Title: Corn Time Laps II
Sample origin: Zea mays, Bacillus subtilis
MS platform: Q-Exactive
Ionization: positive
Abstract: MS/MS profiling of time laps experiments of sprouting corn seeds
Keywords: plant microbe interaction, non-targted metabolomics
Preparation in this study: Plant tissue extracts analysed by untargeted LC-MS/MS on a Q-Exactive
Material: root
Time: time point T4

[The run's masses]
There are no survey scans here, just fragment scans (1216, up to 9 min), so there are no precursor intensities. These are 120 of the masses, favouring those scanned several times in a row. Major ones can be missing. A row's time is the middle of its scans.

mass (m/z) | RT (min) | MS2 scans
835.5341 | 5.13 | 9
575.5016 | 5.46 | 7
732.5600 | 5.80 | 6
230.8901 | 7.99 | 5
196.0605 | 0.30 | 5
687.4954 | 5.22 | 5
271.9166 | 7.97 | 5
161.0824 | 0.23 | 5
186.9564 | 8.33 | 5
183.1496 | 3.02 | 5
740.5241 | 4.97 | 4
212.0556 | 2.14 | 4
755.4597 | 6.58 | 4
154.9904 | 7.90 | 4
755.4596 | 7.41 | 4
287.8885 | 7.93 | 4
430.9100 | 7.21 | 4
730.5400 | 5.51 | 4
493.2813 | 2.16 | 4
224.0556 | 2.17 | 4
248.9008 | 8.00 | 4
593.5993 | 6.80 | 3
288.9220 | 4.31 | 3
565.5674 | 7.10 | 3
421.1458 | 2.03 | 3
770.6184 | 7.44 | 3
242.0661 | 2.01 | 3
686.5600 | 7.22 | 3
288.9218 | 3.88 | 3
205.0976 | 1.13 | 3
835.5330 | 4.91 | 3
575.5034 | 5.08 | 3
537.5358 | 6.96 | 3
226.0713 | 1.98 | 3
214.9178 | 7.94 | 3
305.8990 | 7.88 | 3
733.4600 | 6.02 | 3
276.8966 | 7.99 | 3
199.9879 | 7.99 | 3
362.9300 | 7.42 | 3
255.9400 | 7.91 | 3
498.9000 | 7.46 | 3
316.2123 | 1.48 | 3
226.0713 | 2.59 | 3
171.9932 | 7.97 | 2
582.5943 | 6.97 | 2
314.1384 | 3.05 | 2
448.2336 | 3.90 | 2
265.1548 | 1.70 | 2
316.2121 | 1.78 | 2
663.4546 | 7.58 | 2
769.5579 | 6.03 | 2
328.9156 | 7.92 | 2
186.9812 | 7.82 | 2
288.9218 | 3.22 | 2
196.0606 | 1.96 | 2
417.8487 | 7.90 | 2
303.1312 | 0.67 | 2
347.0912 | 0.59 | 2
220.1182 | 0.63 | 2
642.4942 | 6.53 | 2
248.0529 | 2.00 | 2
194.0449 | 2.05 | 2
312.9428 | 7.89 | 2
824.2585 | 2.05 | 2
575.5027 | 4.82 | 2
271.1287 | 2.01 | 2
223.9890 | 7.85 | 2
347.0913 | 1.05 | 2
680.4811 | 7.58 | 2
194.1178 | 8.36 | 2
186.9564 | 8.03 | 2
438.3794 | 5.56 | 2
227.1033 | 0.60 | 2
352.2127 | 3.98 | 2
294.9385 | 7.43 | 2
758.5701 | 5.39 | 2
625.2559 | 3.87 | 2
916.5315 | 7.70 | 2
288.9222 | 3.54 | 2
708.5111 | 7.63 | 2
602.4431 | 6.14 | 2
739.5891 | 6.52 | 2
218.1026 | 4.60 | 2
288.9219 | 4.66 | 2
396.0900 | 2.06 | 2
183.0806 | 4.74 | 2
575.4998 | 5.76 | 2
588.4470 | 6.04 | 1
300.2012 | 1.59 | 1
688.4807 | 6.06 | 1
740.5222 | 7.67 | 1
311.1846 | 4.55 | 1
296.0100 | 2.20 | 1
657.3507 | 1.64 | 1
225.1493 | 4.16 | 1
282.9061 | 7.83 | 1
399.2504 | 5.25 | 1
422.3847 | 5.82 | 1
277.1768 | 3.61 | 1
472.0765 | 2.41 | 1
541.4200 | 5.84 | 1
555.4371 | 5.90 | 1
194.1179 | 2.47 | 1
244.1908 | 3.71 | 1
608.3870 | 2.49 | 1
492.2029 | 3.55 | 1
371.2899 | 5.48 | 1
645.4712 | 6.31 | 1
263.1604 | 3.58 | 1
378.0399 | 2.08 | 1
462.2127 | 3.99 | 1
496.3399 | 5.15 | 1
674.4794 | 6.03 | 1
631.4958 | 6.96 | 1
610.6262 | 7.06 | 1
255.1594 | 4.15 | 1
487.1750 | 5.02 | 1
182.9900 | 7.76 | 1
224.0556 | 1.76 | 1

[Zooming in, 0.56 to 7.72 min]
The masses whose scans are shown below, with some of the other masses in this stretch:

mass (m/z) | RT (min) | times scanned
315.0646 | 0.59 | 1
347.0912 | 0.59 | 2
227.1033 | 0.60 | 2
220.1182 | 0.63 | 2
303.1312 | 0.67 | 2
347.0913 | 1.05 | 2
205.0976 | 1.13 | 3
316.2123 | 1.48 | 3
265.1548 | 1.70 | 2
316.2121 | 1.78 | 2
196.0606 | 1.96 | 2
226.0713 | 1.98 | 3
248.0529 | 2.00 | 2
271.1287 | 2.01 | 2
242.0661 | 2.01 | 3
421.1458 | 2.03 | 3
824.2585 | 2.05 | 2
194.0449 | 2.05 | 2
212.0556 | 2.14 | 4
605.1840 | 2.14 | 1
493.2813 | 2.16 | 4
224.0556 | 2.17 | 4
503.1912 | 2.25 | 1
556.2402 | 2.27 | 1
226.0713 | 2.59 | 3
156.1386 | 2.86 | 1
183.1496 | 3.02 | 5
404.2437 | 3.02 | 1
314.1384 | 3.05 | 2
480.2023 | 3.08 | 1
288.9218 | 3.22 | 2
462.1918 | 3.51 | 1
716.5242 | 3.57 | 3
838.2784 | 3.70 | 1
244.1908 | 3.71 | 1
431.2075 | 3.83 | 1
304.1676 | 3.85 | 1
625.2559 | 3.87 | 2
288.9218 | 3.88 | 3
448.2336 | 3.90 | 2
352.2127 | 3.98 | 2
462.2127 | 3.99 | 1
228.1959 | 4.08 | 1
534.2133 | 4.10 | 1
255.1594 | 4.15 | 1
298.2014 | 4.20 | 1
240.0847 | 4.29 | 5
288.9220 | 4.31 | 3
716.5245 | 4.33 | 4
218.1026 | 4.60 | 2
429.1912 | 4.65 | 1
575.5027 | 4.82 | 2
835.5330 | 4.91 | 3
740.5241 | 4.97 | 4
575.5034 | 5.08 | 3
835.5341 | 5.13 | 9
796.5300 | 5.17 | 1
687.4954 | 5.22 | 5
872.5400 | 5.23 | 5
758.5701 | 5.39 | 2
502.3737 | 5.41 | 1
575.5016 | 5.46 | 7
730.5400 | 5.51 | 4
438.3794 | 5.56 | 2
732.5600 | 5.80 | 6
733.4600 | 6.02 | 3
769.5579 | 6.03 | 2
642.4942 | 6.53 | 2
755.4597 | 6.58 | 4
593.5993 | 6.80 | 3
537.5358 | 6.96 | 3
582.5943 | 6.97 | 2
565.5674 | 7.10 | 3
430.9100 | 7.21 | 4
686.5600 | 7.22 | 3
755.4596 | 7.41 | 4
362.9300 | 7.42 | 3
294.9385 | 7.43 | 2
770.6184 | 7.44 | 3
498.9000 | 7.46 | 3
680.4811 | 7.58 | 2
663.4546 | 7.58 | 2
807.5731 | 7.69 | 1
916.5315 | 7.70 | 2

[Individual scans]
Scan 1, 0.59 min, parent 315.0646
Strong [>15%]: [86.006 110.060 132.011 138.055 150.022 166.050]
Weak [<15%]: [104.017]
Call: Best ion formula, uncertain: C12H15N2O6S+. (p = 0.63).
Assigned peaks:
86.006 C3H4NS+
104.017 C3H6NOS+
110.060 C6H8NO+
132.011 C4H6NO2S+
138.055 C7H8NO2+
150.022 C4H8NO3S+
166.050 C8H8NO3+

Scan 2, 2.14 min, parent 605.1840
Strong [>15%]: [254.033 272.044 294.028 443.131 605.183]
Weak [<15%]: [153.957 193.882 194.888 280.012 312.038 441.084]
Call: Best ion formula, uncertain: C27H34NaO14+. (p = 0.81).
Assigned peaks:
443.131 C21H24NaO9+
605.183 C27H34NaO14+ precursor

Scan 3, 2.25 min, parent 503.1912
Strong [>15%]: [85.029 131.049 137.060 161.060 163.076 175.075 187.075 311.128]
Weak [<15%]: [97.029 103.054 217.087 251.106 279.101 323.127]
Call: Composition C26H31O10+; not identified further. (p = 0.99).
Assigned peaks:
85.029 C4H5O2+
97.029 C5H5O2+
103.054 C8H7+
131.049 C9H7O+
137.060 C8H9O2+
161.060 C10H9O2+
163.076 C10H11O2+
175.075 C11H11O2+
187.075 C12H11O2+
217.087 C13H13O3+
251.106 C17H15O2+
279.101 C18H15O3+
311.128 C19H19O4+
323.127 C20H19O4+

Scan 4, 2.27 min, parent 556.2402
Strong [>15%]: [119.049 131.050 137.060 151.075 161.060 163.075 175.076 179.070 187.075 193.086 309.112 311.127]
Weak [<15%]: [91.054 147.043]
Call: [M+NH4]+ of C26H34O12; a weak lead is COc1cc(C(OC2OC(CO)C(O)C(O)C2O)C(CO)Oc2ccc(C=CCO)cc2OC)ccc1O or something close to it. (p = 0.53).
Assigned peaks:
91.054 C7H7+
119.049 C8H7O+
131.050 C9H7O+
137.060 C8H9O2+
147.043 C9H7O2+
151.075 C9H11O2+
161.060 C10H9O2+
163.075 C10H11O2+
175.076 C11H11O2+
179.070 C10H11O3+
187.075 C12H11O2+
193.086 C11H13O3+

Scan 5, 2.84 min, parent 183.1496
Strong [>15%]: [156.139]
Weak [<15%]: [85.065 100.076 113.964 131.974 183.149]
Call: Likely formula C10H18N2O ([M+H]+, ion C10H19N2O+). (p = 0.94).
Assigned peaks:
85.065 C5H9O+
100.076 C5H10NO+
156.139 C9H18NO+
183.149 C10H19N2O+ precursor

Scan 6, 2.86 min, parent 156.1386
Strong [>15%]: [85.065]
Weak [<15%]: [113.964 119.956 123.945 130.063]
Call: Composition C9H18NO+; not identified further. (p = 0.99).
Assigned peaks:
85.065 C5H9O+

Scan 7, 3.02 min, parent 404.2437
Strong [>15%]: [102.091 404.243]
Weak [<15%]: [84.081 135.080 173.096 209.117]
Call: Likely formula C23H33NO5 ([M+H]+, ion C23H34NO5+). (p = 0.98). Class: Benzene and substituted derivatives.
Possible structures for C23H33NO5 [M+H]+ (probability):
CN(C)CC(O)COc1ccc(C(C)(C)c2ccc(OCC(O)CO)cc2)cc1 (in silico), p=10%
CCNCC(O)COc1ccc(C(C)(C)c2ccc(OCC(O)CO)cc2)cc1 (in silico), p=9%
not listed, p=81%
Assigned peaks:
84.081 C5H10N+
102.091 C5H12NO+
135.080 C9H11O+
173.096 C12H13O+
209.117 C12H17O3+
404.243 C23H34NO5+ precursor

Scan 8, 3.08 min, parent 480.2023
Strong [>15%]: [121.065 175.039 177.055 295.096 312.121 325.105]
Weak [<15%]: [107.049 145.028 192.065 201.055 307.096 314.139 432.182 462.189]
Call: Likely formula C27H29NO7 ([M+H]+, ion C27H30NO7+). (p = 0.93).
Possible structures for C27H29NO7 [M+H]+ (probability):
COc1cc(C=CC(=O)NCCc2ccc(O)cc2)ccc1OC(CO)C(O)c1ccc(O)cc1 (in silico), p=16%
not listed, p=84%
Assigned peaks:
107.049 C7H7O+
121.065 C8H9O+
145.028 C9H5O2+
175.039 C10H7O3+
177.055 C10H9O3+
192.065 C10H10NO3+
201.055 C12H9O3+
295.096 C18H15O4+
307.096 C19H15O4+
312.121 C15H20O7+•
314.139 C18H20NO4+
432.182 C26H26NO5+
462.189 C27H28NO6+

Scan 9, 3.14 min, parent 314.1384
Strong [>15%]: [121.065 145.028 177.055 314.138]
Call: C18H19NO4, seen as [M+H]+. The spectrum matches feruloyltyramine, COc1cc(C=CC(=O)NCCc2ccc(O)cc2)ccc1O (MSI level 2). Class: Phenols.
Assigned peaks:
121.065 C8H9O+
145.028 C9H5O2+
177.055 C10H9O3+ feruloyl acylium
314.138 C18H20NO4+ precursor

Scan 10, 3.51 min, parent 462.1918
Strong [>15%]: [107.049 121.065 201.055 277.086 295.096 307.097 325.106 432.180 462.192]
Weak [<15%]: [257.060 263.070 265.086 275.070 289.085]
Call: Likely formula C27H27NO6 ([M+H]+, ion C27H28NO6+). (p = 0.92). Class: 2-arylbenzofuran flavonoids.
Possible structures for C27H27NO6 [M+H]+ (probability):
COc1cc(C=CC(=O)NCCc2ccc(O)cc2)cc2c1OC(c1ccc(O)cc1)C2CO (in silico), p=15%
not listed, p=85%
Assigned peaks:
107.049 C7H7O+
121.065 C8H9O+
201.055 C12H9O3+
263.070 C17H11O3+
265.086 C17H13O3+
275.070 C18H11O3+
277.086 C18H13O3+
289.085 C19H13O3+
295.096 C18H15O4+
307.097 C19H15O4+
325.106 C19H17O5+
432.180 C26H26NO5+
462.192 C27H28NO6+ precursor

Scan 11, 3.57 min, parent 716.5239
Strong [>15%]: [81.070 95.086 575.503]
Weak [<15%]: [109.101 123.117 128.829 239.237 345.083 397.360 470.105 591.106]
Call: [M+H]+ of PE 34:2, C39H74NO8P (rule-based lipid annotation).
Assigned peaks:
81.070 C6H9+
95.086 C7H11+
109.101 C8H13+
123.117 C9H15+
239.237 C16H31O+
575.503 C37H67O4+

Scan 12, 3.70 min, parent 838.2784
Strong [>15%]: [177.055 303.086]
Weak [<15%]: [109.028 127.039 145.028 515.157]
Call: Smiglaside C (Not validated), COc1cc(C=CC(=O)OCC2OC(CO)(OC3OC(COC(C)=O)C(OC(C)=O)C(O)C3OC(C)=O)C(OC(=O)C=Cc3ccc(O)c(OC)c3)C2O)ccc1O or a close isomer (C38H44O20, [M+NH4]+). (p = 0.99). Class: Carboxylic acids and derivatives.
Possible structures for C38H44O20 [M+NH4]+ (probability):
Smiglaside C (Not validated), COc1cc(C=CC(=O)OCC2OC(CO)(OC3OC(COC(C)=O)C(OC(C)=O)C(O)C3OC(C)=O)C(OC(=O)C=Cc3ccc(O)c(OC)c3)C2O)ccc1O, p=35%
COc1cc(C=CC(=O)OCC2OC(COC(C)=O)(OC3OC(COC(C)=O)C(O)C(O)C3O)C(OC(=O)C=Cc3ccc(O)c(OC)c3)C2OC(C)=O)ccc1O, p=3%
not listed, p=62%
Assigned peaks:
109.028 C6H5O2+
127.039 C6H7O3+
145.028 C9H5O2+
177.055 C10H9O3+
303.086 C16H15O6+
515.157 C26H27O11+

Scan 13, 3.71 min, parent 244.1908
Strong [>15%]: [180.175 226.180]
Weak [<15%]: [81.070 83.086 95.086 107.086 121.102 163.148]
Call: Likely formula C13H25NO3 ([M+H]+, ion C13H26NO3+). (p = 0.98). Class: Fatty Acyls.
Possible structures for C13H25NO3 [M+H]+ (probability):
13-amino-13-oxotridecanoic acid, NC(=O)CCCCCCCCCCCC(=O)O (in silico), p=21%
not listed, p=79%
Assigned peaks:
81.070 C6H9+
83.086 C6H11+
95.086 C7H11+
107.086 C8H11+
121.102 C9H13+
163.148 C12H19+
180.175 C12H22N+
226.180 C13H24NO2+

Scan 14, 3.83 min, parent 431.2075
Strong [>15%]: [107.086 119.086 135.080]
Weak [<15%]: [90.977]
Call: Composition C24H31O7+; not identified further. (p = 0.98).
Assigned peaks:
107.086 C8H11+
119.086 C9H11+
135.080 C9H11O+

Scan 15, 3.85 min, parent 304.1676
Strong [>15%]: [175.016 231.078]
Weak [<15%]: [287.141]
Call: Likely formula C14H23O4P ([M+NH4]+, ion C14H27NO4P+). (p = 0.97).
Possible structures for C14H23O4P [M+NH4]+ (probability):
dibutyl phenyl phosphate, CCCCOP(=O)(OCCCC)Oc1ccccc1, p=10%
(2,4-ditert-butylphenyl) dihydrogen phosphate, CC(C)(C)c1ccc(OP(=O)(O)O)c(C(C)(C)C)c1, p=9%
(3,5-ditert-butylphenyl) dihydrogen phosphate, CC(C)(C)c1cc(OP(=O)(O)O)cc(C(C)(C)C)c1, p=5%
not listed, p=76%
Assigned peaks:
175.016 C6H8O4P+
231.078 C10H16O4P+
287.141 C14H24O4P+

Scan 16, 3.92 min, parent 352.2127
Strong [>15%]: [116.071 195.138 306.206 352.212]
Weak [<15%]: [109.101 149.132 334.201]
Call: Likely formula C19H29NO5 ([M+H]+, ion C19H30NO5+). (p = 0.94). Class: Carboxylic acids and derivatives.
Assigned peaks:
109.101 C8H13+
116.071 C5H10NO2+
149.132 C11H17+
195.138 C12H19O2+
306.206 C18H28NO3+
334.201 C19H28NO4+
352.212 C19H30NO5+ precursor

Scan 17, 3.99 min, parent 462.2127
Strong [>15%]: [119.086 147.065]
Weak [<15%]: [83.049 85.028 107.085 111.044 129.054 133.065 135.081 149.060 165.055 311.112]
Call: Likely formula C24H28O8 ([M+NH4]+, ion C24H32NO8+). (p = 0.98).
Assigned peaks:
83.049 C5H7O+
85.028 C4H5O2+
107.085 C8H11+
111.044 C6H7O2+
119.086 C9H11+
129.054 C6H9O3+
133.065 C9H9O+
135.081 C9H11O+
147.065 C6H11O4+
149.060 C9H9O2+
165.055 C9H9O3+
311.112 C15H19O7+

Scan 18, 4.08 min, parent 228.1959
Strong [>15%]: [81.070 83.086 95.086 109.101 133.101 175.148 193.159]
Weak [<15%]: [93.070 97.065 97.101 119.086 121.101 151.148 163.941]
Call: Composition C13H26NO2+; not identified further. (p = 1.00). Class: Fatty Acyls.
Assigned peaks:
81.070 C6H9+
83.086 C6H11+
93.070 C7H9+
95.086 C7H11+
97.065 C6H9O+
97.101 C7H13+
109.101 C8H13+
119.086 C9H11+
121.101 C9H13+
133.101 C10H13+
151.148 C11H19+
175.148 C13H19+
193.159 C13H21O+

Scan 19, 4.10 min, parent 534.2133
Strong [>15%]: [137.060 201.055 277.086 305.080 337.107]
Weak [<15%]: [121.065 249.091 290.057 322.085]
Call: Composition C30H32NO8+; not identified further. (p = 0.95). Class: 2-arylbenzofuran flavonoids.
Assigned peaks:
121.065 C8H9O+
137.060 C8H9O2+
201.055 C12H9O3+
249.091 C17H13O2+
277.086 C18H13O3+
305.080 C19H13O4+
337.107 C20H17O5+

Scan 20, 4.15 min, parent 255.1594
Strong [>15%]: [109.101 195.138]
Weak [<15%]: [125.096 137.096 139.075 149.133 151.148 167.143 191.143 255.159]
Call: Composition C14H23O4+; not identified further. (p = 0.99).
Assigned peaks:
109.101 C8H13+
125.096 C8H13O+
137.096 C9H13O+
139.075 C8H11O2+
149.133 C11H17+
151.148 C11H19+
167.143 C11H19O+
191.143 C13H19O+
195.138 C12H19O2+
255.159 C14H23O4+ precursor

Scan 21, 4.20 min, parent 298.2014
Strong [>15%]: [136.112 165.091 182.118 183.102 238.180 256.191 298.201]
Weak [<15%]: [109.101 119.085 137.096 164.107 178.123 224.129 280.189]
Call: Best ion formula, uncertain: C16H28NO4+. (p = 0.81).
Assigned peaks:
109.101 C8H13+
119.085 C9H11+
136.112 C9H14N+
137.096 C9H13O+
164.107 C10H14NO+
165.091 C10H13O2+
178.123 C11H16NO+
182.118 C10H16NO2+
183.102 C10H15O3+
224.129 C12H18NO3+
238.180 C14H24NO2+
256.191 C14H26NO3+
298.201 C16H28NO4+ precursor

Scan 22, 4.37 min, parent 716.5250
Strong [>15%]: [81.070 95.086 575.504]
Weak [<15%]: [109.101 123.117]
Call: Fragments are those of a phosphatidylethanolamine. Mass fits PE 34:2, C39H74NO8P, as [M+H]+.
Assigned peaks:
81.070 C6H9+
95.086 C7H11+
109.101 C8H13+
123.117 C9H15+
575.504 C37H67O4+

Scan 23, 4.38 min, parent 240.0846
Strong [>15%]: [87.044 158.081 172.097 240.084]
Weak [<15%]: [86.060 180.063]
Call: Likely formula C9H15NO5 ([M+Na]+, ion C9H15NNaO5+). (p = 0.92). Class: Carboxylic acids and derivatives. Another ion of the same compound would help confirm this.
Assigned peaks:
86.060 C4H8NO+
87.044 C4H7O2+
158.081 C7H12NO3+
172.097 C8H14NO3+
180.063 C7H11NNaO3+
240.084 C9H15NNaO5+ precursor

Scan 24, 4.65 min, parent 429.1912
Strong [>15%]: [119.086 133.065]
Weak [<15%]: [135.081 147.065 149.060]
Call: Composition C24H29O7+; not identified further. (p = 0.94).
Assigned peaks:
119.086 C9H11+
133.065 C9H9O+
135.081 C9H11O+
147.065 C6H11O4+
149.060 C9H9O2+

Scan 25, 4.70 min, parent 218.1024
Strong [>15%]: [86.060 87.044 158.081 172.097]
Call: Likely formula C9H15NO5 ([M+H]+, ion C9H16NO5+). (p = 0.99).
Possible structures for C9H15NO5 [M+H]+ (probability):
CC(=O)OCCN1CC(O)CC1C(=O)O (in silico), p=7%
2-[2-acetyloxyethyl(formyl)amino]ethyl acetate, CC(=O)OCCN(C=O)CCOC(C)=O, p=4%
not listed, p=89%
Assigned peaks:
86.060 C4H8NO+
87.044 C4H7O2+
158.081 C7H12NO3+
172.097 C8H14NO3+

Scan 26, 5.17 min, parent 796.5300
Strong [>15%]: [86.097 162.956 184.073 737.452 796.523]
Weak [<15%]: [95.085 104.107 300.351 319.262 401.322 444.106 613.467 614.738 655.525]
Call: Fragments with one fitting formula: 95.085 C7H11+, 86.097 C5H12N+.

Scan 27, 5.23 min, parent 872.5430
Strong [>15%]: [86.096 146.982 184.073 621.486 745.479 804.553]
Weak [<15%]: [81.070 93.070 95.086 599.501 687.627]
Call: Fragments with one fitting formula: 95.086 C7H11+, 86.096 C5H12N+, 81.070 C6H9+.

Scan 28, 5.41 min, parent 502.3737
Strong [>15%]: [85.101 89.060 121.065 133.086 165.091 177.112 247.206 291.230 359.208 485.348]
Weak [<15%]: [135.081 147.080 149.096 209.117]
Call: Composition C27H52NO7+; not identified further. (p = 1.00). Class: Benzene and substituted derivatives.
Assigned peaks:
85.101 C6H13+
121.065 C8H9O+
135.081 C9H11O+
147.080 C10H11O+
149.096 C10H13O+
165.091 C10H13O2+
209.117 C12H17O3+
247.206 C17H27O+
359.208 C18H31O7+
485.348 C27H49O7+

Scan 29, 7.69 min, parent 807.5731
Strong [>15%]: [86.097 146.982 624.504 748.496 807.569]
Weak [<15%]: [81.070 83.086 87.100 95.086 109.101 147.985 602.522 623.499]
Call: Fragments with one fitting formula: 95.086 C7H11+, 86.097 C5H12N+, 81.070 C6H9+.

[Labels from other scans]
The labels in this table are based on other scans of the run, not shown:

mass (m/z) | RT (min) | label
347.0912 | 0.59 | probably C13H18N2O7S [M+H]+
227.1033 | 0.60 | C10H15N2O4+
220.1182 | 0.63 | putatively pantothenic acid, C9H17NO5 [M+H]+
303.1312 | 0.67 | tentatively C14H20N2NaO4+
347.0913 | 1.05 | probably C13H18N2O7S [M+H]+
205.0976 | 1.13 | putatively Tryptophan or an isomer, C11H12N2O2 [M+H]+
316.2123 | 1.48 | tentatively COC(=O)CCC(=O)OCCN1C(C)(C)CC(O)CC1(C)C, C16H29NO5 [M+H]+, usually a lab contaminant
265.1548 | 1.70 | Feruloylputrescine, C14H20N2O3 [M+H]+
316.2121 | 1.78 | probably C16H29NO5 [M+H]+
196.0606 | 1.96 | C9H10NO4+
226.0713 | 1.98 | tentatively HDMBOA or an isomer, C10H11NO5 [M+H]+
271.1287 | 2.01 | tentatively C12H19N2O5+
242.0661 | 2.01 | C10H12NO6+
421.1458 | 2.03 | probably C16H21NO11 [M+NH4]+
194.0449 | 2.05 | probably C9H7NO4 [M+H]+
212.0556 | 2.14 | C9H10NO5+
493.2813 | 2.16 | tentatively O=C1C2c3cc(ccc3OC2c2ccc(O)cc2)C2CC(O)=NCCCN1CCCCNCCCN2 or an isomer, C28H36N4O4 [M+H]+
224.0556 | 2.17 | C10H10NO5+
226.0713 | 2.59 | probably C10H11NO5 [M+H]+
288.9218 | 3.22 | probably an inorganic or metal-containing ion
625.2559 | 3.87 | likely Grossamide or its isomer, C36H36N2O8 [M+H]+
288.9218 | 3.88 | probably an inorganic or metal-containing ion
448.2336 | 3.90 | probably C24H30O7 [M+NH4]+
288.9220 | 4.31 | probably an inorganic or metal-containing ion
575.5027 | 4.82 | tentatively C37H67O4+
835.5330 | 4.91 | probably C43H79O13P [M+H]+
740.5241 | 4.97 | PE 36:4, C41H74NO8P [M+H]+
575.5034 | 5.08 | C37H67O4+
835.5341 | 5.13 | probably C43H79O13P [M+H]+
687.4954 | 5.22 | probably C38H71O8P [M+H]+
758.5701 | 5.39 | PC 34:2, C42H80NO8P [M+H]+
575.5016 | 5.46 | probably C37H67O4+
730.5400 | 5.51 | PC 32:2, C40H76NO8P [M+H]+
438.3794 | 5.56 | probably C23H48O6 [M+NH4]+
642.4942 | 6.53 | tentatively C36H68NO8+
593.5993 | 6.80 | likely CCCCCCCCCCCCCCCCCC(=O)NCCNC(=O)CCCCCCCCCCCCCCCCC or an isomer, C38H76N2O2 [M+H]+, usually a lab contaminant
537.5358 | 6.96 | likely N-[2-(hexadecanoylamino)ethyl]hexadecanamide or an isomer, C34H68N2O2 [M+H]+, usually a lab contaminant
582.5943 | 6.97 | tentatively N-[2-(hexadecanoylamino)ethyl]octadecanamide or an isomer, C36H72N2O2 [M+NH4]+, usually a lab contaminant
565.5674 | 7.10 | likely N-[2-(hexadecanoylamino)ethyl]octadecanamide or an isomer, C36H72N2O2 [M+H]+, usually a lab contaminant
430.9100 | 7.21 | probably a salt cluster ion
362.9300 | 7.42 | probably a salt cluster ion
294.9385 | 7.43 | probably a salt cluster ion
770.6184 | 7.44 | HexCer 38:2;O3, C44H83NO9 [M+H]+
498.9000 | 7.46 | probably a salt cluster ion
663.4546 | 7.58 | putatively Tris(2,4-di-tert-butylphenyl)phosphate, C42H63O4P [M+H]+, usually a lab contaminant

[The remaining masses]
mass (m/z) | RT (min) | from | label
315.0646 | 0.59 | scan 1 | tentatively C12H15N2O6S+
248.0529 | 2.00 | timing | probably [M+Na]+ of the molecule that gives 226.0713 (tentatively HDMBOA or an isomer)
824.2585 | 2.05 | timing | probably [2M+NH4]+ of the molecule that gives 421.1458 (C16H21NO11)
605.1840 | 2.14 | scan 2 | tentatively C27H34NaO14+
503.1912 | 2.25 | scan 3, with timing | probably [M+H-2H2O]+ of the molecule that gives 556.2402 (C26H34O12)
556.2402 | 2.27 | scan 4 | tentatively COc1cc(C(OC2OC(CO)C(O)C(O)C2O)C(CO)Oc2ccc(C=CCO)cc2OC)ccc1O or an isomer, C26H34O12 [M+NH4]+
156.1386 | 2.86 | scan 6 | C9H18NO+
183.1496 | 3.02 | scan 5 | probably C10H18N2O [M+H]+
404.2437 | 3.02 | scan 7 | probably C23H33NO5 [M+H]+
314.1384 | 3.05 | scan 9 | putatively feruloyltyramine, C18H19NO4 [M+H]+
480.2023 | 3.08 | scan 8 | probably C27H29NO7 [M+H]+
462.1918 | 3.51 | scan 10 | probably C27H27NO6 [M+H]+
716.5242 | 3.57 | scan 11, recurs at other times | PE 34:2, C39H74NO8P [M+H]+ (perhaps background, or a peak's tail)
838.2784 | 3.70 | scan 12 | Smiglaside C (Not validated) or an isomer, C38H44O20 [M+NH4]+
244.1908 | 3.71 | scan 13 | probably C13H25NO3 [M+H]+
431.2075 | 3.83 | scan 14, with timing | probably [M+H]+ of the molecule that gives 448.2336 (C24H30O7)
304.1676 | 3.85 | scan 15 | probably C14H23O4P [M+NH4]+
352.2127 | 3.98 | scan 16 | probably C19H29NO5 [M+H]+
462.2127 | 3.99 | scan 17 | probably C24H28O8 [M+NH4]+
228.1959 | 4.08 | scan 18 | C13H26NO2+
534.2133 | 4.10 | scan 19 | C30H32NO8+
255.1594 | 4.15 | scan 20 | C14H23O4+
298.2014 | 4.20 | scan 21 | tentatively C16H28NO4+
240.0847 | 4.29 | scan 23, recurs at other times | probably C9H15NO5 [M+Na]+ (perhaps background, or a peak's tail)
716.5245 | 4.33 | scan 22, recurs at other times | PE 34:2, C39H74NO8P [M+H]+ (perhaps background, or a peak's tail)
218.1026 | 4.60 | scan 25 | probably C9H15NO5 [M+H]+
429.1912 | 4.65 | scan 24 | C24H29O7+
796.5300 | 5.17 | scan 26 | unlabelled
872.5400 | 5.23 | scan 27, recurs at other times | unlabelled (perhaps background, or a peak's tail)
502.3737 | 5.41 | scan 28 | C27H52NO7+
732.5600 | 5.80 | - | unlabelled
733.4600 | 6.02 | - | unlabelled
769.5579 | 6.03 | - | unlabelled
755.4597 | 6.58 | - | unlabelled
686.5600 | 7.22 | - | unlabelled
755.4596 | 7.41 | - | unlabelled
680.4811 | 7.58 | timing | probably [M+NH4]+ of the molecule that gives 663.4546 (putatively Tris(2,4-di-tert-butylphenyl)phosphate), usually a lab contaminant
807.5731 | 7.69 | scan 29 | unlabelled
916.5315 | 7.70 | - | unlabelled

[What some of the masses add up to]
- At 1.98 min, 2 masses probably come from one molecule, tentatively HDMBOA or an isomer (C10H11NO5): 226.0713 [M+H]+ and 248.0529 [M+Na]+.
- At 2.03 min, 2 masses probably come from one molecule, C16H21NO11: 421.1458 [M+NH4]+ and 824.2585 [2M+NH4]+.
- At 2.27 min, 2 masses probably come from one molecule, tentatively COc1cc(C(OC2OC(CO)C(O)C(O)C2O)C(CO)Oc2ccc(C=CCO)cc2OC)ccc1O or an isomer (C26H34O12): 556.2402 [M+NH4]+ and 503.1912 [M+H-2H2O]+.
- At 3.90 min, 2 masses probably come from one molecule, C24H30O7: 448.2336 [M+NH4]+ and 431.2075 [M+H]+.
- At 7.58 min, 2 masses probably come from one molecule, putatively Tris(2,4-di-tert-butylphenyl)phosphate (C42H63O4P), usually a lab contaminant: 663.4546 [M+H]+ and 680.4811 [M+NH4]+.